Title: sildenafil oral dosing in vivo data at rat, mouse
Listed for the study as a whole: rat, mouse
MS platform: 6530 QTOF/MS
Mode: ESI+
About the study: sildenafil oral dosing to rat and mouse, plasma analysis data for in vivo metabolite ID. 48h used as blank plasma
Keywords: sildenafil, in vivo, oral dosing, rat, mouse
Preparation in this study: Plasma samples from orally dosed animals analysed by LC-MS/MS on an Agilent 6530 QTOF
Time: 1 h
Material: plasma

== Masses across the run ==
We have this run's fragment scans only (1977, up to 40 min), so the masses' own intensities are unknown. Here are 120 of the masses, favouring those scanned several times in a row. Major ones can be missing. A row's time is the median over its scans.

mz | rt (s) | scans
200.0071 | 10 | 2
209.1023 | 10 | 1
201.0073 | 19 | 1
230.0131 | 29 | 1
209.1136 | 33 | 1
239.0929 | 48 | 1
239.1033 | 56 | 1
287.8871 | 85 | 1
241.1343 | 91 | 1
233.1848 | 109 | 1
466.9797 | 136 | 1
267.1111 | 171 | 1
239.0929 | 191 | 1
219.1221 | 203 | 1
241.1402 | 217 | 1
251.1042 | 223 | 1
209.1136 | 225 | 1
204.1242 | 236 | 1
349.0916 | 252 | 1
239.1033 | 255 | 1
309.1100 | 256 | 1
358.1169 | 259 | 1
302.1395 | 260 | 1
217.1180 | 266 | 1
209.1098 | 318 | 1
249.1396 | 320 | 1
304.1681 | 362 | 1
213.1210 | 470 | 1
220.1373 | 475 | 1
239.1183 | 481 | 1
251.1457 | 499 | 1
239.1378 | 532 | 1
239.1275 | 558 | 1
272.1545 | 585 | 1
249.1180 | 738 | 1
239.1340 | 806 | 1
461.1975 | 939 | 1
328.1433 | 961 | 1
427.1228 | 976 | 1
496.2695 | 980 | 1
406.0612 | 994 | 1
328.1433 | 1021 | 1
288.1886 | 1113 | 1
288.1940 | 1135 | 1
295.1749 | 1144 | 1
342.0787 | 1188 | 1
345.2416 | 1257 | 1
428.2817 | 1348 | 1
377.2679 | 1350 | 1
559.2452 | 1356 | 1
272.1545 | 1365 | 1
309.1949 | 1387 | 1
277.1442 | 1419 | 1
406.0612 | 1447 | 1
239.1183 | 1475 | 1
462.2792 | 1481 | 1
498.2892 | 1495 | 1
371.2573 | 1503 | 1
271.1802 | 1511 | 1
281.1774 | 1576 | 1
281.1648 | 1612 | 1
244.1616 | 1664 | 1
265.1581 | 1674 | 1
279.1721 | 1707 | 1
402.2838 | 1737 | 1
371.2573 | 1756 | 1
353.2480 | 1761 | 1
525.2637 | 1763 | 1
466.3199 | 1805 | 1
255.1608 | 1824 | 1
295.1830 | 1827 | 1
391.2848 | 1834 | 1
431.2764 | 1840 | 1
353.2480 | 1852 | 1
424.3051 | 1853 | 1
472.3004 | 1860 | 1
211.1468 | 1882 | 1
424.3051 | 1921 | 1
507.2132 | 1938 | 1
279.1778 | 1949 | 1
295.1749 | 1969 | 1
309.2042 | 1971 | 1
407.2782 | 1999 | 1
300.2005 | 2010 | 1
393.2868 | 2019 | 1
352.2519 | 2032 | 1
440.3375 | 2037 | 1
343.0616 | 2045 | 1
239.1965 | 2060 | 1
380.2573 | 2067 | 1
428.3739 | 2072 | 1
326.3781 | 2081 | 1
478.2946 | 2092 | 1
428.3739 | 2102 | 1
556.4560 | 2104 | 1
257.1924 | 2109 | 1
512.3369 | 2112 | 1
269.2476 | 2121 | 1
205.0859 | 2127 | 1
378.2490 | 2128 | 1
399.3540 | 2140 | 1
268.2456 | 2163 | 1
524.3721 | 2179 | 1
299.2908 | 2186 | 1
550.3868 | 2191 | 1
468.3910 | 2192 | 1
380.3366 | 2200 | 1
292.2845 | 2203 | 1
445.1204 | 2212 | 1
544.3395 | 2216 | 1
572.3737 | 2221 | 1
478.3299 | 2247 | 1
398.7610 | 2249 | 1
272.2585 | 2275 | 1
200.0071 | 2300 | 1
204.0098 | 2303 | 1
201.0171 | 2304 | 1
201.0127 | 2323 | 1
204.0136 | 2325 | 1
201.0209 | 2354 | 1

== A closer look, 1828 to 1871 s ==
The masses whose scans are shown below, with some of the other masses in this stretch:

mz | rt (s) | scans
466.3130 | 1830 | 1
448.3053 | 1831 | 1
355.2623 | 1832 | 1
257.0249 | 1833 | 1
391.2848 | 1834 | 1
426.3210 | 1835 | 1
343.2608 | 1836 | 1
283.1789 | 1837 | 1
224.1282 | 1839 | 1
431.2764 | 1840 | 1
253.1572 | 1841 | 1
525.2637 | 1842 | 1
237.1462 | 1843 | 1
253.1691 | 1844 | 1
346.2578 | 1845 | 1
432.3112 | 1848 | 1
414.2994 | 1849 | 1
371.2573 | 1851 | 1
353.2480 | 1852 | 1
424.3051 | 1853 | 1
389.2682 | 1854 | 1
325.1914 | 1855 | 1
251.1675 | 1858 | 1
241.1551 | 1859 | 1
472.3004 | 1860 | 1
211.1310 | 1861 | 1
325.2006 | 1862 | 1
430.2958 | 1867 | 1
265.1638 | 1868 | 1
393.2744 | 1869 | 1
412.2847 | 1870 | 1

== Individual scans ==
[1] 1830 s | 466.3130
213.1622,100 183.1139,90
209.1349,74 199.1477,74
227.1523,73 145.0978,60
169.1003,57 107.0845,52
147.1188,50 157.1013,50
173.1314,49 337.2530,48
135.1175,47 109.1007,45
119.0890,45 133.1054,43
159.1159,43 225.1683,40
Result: Fragments with one fitting formula: 157.1013 C12H13+, 135.1175 C10H15+, 109.1007 C8H13+.

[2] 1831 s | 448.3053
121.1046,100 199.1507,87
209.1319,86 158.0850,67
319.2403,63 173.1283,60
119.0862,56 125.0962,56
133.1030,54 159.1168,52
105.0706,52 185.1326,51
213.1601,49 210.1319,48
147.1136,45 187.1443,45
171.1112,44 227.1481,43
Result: The ion is C26H42NO5+. Much of the strong signal is not assigned to this ion.

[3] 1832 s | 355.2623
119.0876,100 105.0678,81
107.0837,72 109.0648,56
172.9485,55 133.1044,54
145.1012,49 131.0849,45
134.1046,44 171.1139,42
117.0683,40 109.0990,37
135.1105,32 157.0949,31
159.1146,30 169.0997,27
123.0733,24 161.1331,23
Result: Best ion formula, uncertain: C24H35O2+. Much of the strong signal is not assigned to this ion.

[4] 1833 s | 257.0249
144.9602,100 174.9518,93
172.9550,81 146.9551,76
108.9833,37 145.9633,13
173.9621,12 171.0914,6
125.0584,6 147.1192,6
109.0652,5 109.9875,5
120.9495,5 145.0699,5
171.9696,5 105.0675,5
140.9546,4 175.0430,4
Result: Reads as inorganic or metal-containing ion.

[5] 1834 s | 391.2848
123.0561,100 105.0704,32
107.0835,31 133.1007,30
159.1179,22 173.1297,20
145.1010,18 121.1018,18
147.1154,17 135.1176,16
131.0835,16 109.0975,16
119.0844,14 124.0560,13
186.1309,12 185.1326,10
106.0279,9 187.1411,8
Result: The ion is C24H39O4+. This scan alone may not settle the call. Much of the strong signal is not assigned to this ion.

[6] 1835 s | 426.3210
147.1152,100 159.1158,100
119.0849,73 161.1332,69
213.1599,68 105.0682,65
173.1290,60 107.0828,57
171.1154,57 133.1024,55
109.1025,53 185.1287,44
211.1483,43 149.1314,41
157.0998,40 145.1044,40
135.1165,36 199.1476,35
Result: The ion is C24H44NO5+. Much of the strong signal is not assigned to this ion.

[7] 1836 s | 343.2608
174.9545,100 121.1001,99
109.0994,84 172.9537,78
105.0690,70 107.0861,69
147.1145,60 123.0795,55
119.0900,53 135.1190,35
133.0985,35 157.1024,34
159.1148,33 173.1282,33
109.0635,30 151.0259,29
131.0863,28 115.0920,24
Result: Fragments with one fitting formula: 131.0863 C10H11+, 107.0861 C8H11+.

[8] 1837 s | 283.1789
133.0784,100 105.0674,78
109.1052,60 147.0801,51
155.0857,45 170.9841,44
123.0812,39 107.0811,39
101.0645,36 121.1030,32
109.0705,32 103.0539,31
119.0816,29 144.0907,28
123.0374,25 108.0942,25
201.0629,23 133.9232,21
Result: Fragments with one fitting formula: 155.0857 C12H11+, 119.0816 C4H11N2O2+, 107.0811 C3H11N2O2+, 103.0539 C8H7+.

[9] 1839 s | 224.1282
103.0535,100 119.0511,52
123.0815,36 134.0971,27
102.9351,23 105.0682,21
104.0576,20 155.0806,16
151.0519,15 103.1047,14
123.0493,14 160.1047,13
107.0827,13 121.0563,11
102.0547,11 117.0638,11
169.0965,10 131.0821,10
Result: Best ion formula, uncertain: C12H18NO3+. Much of the strong signal is not assigned to this ion.

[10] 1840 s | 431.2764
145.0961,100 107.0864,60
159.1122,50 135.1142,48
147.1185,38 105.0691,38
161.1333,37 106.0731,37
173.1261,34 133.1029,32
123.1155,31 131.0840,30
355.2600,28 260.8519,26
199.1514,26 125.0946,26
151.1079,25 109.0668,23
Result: Best ion formula, uncertain: C24H40NaO5+. This ion alone may not settle the call. Much of the strong signal is not assigned to this ion.

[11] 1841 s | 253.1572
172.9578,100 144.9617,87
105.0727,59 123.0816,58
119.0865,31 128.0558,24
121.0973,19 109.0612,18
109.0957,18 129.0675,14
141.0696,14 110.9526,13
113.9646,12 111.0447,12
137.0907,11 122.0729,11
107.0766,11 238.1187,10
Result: Fragments with one fitting formula: 141.0696 C11H9+, 121.0973 C4H13N2O2+, 119.0865 C9H11+, 111.0447 C6H7O2+.

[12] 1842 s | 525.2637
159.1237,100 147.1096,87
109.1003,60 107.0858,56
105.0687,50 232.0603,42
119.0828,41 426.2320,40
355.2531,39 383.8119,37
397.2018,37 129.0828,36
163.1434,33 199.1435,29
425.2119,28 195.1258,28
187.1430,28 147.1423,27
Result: Fragments with one fitting formula: 159.1237 C6H15N4O+, 107.0858 C8H11+.

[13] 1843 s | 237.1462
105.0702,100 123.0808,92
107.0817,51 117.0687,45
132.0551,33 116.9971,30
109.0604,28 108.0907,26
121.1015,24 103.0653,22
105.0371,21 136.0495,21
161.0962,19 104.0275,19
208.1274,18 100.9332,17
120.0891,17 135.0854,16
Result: Best ion formula, uncertain: C12H22NaO3+. This spectrum alone may not be enough to confirm it.

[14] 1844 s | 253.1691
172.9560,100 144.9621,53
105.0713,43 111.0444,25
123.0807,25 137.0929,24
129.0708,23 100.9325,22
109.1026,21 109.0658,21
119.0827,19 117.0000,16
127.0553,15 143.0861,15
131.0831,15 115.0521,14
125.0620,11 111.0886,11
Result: Fragments with one fitting formula: 143.0861 C11H11+, 129.0708 C10H9+, 127.0553 C10H7+.

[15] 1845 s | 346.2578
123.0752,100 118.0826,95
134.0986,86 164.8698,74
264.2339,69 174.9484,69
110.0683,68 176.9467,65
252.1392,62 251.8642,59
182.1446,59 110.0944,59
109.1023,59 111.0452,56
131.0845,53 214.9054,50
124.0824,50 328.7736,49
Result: No confident match or formula.

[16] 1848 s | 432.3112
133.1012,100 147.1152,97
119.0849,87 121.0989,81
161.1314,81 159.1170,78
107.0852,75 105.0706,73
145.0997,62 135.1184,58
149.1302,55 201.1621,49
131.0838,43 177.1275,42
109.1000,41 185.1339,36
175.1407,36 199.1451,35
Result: The ion is C26H42NO4+. This scan alone may not settle the call.

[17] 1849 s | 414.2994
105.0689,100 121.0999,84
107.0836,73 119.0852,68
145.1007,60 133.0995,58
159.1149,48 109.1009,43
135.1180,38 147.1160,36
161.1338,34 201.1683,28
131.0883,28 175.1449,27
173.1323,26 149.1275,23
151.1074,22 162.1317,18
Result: The ion is C26H40NO3+.

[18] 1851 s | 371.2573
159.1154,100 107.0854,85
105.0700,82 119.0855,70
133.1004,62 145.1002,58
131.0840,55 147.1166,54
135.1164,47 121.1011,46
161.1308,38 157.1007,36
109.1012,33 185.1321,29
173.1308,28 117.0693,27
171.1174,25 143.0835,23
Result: Best ion formula, uncertain: C24H35O3+.
Fragment ions: 105.0700 = C8H9+; 107.0854 = C8H11+; 109.1012 = C8H13+; 117.0693 = C9H9+; 119.0855 = C9H11+; 121.1011 = C9H13+; 133.1004 = C10H13+; 135.1164 = C10H15+; 147.1166 = C11H15+; 157.1007 = C12H13+; 171.1174 = C13H15+; 185.1321 = C14H17+

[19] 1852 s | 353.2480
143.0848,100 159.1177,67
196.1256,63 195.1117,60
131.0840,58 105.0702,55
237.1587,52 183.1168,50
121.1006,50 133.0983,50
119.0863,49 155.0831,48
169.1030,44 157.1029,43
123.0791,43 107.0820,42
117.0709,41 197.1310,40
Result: The ion is C24H33O2+. Much of the strong signal is not assigned to this ion.

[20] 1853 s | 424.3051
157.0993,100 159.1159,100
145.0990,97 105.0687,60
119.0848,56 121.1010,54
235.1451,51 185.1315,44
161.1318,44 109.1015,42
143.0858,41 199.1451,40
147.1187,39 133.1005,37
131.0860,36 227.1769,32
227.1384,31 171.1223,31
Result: The ion is C24H42NO5+.

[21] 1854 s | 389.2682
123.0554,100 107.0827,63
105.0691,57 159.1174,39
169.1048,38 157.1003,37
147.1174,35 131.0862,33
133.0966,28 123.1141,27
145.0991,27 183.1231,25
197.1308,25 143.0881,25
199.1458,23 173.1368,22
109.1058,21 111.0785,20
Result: Best ion formula, uncertain: C24H37O4+. Much of the strong signal is not assigned to this ion.

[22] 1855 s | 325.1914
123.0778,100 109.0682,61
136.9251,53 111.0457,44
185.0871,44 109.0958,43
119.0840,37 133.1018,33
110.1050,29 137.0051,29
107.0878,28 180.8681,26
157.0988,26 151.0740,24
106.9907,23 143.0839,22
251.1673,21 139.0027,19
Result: Best ion formula, uncertain: C20H25N2O2+. Much of the strong signal is not assigned to this ion.

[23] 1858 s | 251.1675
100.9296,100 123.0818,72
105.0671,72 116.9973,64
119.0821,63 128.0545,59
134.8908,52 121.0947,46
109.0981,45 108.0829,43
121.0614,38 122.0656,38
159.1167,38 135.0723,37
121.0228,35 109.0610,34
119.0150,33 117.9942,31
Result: No confident match or formula.

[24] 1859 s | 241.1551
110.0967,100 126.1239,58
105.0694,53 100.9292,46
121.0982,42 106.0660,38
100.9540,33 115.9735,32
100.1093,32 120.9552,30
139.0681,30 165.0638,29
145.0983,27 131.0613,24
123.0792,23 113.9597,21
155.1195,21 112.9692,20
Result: Best ion formula, uncertain: C12H21N2O3+. Much of the strong signal is not assigned to this ion.

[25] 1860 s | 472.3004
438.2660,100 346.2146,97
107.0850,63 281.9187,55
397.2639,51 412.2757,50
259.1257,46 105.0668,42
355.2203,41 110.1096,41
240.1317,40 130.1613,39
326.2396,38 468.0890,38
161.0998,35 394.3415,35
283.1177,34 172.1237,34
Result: Fragments with one fitting formula: 107.0850 C8H11+.

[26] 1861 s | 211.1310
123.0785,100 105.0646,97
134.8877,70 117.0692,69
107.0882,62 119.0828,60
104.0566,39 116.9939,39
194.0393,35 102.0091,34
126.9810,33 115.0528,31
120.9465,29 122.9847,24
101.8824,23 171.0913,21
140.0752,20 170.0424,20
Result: Unknown.

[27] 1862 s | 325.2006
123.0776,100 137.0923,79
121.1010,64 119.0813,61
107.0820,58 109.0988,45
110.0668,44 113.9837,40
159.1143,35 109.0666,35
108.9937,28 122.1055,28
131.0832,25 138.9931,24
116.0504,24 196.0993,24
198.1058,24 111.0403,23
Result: Best ion formula, uncertain: C18H29O5+. Much of the strong signal is not assigned to this ion.

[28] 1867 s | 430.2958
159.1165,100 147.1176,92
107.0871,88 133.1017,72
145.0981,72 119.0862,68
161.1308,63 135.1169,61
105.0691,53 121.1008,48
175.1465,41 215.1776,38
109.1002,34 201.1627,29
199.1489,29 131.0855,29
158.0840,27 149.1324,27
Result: Best ion formula, uncertain: C26H40NO4+. This ion alone may not settle the call.

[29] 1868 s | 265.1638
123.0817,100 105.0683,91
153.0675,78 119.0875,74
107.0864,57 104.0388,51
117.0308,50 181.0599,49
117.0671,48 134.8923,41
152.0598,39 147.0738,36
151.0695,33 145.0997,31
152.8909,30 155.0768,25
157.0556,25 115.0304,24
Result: Fragments with one fitting formula: 107.0864 C8H11+.

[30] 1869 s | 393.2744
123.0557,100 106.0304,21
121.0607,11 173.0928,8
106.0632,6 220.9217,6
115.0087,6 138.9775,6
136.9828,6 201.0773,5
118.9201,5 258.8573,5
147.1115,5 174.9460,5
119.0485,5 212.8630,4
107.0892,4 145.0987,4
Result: Fragments with one fitting formula: 123.0557 C6H7N2O+. Candidate ion formulas, none certain: C22H37N2O4+ 0.11.

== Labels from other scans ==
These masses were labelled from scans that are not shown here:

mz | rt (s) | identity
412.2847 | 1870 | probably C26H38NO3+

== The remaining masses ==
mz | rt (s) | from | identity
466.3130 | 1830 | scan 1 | not assigned
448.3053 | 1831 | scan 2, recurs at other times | probably C26H42NO5+ (the spectrum may be mixed) (perhaps background, or a peak's tail)
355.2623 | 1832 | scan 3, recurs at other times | tentatively C24H35O2+ (the spectrum may be mixed) (perhaps background, or a peak's tail)
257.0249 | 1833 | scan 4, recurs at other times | probably an inorganic or metal-containing ion (perhaps background, or a peak's tail)
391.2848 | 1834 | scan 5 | probably C24H39O4+ (the spectrum may be mixed)
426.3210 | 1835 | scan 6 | probably C24H44NO5+ (the spectrum may be mixed)
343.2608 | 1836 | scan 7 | not assigned
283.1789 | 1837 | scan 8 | not assigned
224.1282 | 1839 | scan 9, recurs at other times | tentatively C12H18NO3+ (the spectrum may be mixed) (perhaps background, or a peak's tail)
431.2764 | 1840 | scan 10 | tentatively C24H40NaO5+ (the spectrum may be mixed)
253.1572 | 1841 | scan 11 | not assigned
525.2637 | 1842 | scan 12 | not assigned
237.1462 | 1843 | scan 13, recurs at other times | tentatively C12H22NaO3+ (perhaps background, or a peak's tail)
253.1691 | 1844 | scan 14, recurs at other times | not assigned (perhaps background, or a peak's tail)
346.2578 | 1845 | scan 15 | not assigned
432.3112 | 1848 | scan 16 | probably C26H42NO4+
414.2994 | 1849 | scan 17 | probably C26H40NO3+
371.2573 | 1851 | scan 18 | tentatively C24H35O3+
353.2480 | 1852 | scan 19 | probably C24H33O2+ (the spectrum may be mixed)
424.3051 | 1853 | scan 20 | probably C24H42NO5+
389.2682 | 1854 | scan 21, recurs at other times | tentatively C24H37O4+ (the spectrum may be mixed) (perhaps background, or a peak's tail)
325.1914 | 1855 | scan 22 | tentatively C20H25N2O2+ (the spectrum may be mixed)
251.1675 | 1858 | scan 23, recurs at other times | not assigned (perhaps background, or a peak's tail)
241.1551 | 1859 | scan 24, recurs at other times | tentatively C12H21N2O3+ (the spectrum may be mixed) (perhaps background, or a peak's tail)
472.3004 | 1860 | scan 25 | not assigned
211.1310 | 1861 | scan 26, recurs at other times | not assigned (perhaps background, or a peak's tail)
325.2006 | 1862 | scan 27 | tentatively C18H29O5+ (the spectrum may be mixed)
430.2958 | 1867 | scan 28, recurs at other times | tentatively C26H40NO4+ (perhaps background, or a peak's tail)
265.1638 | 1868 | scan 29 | not assigned
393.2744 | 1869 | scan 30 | not assigned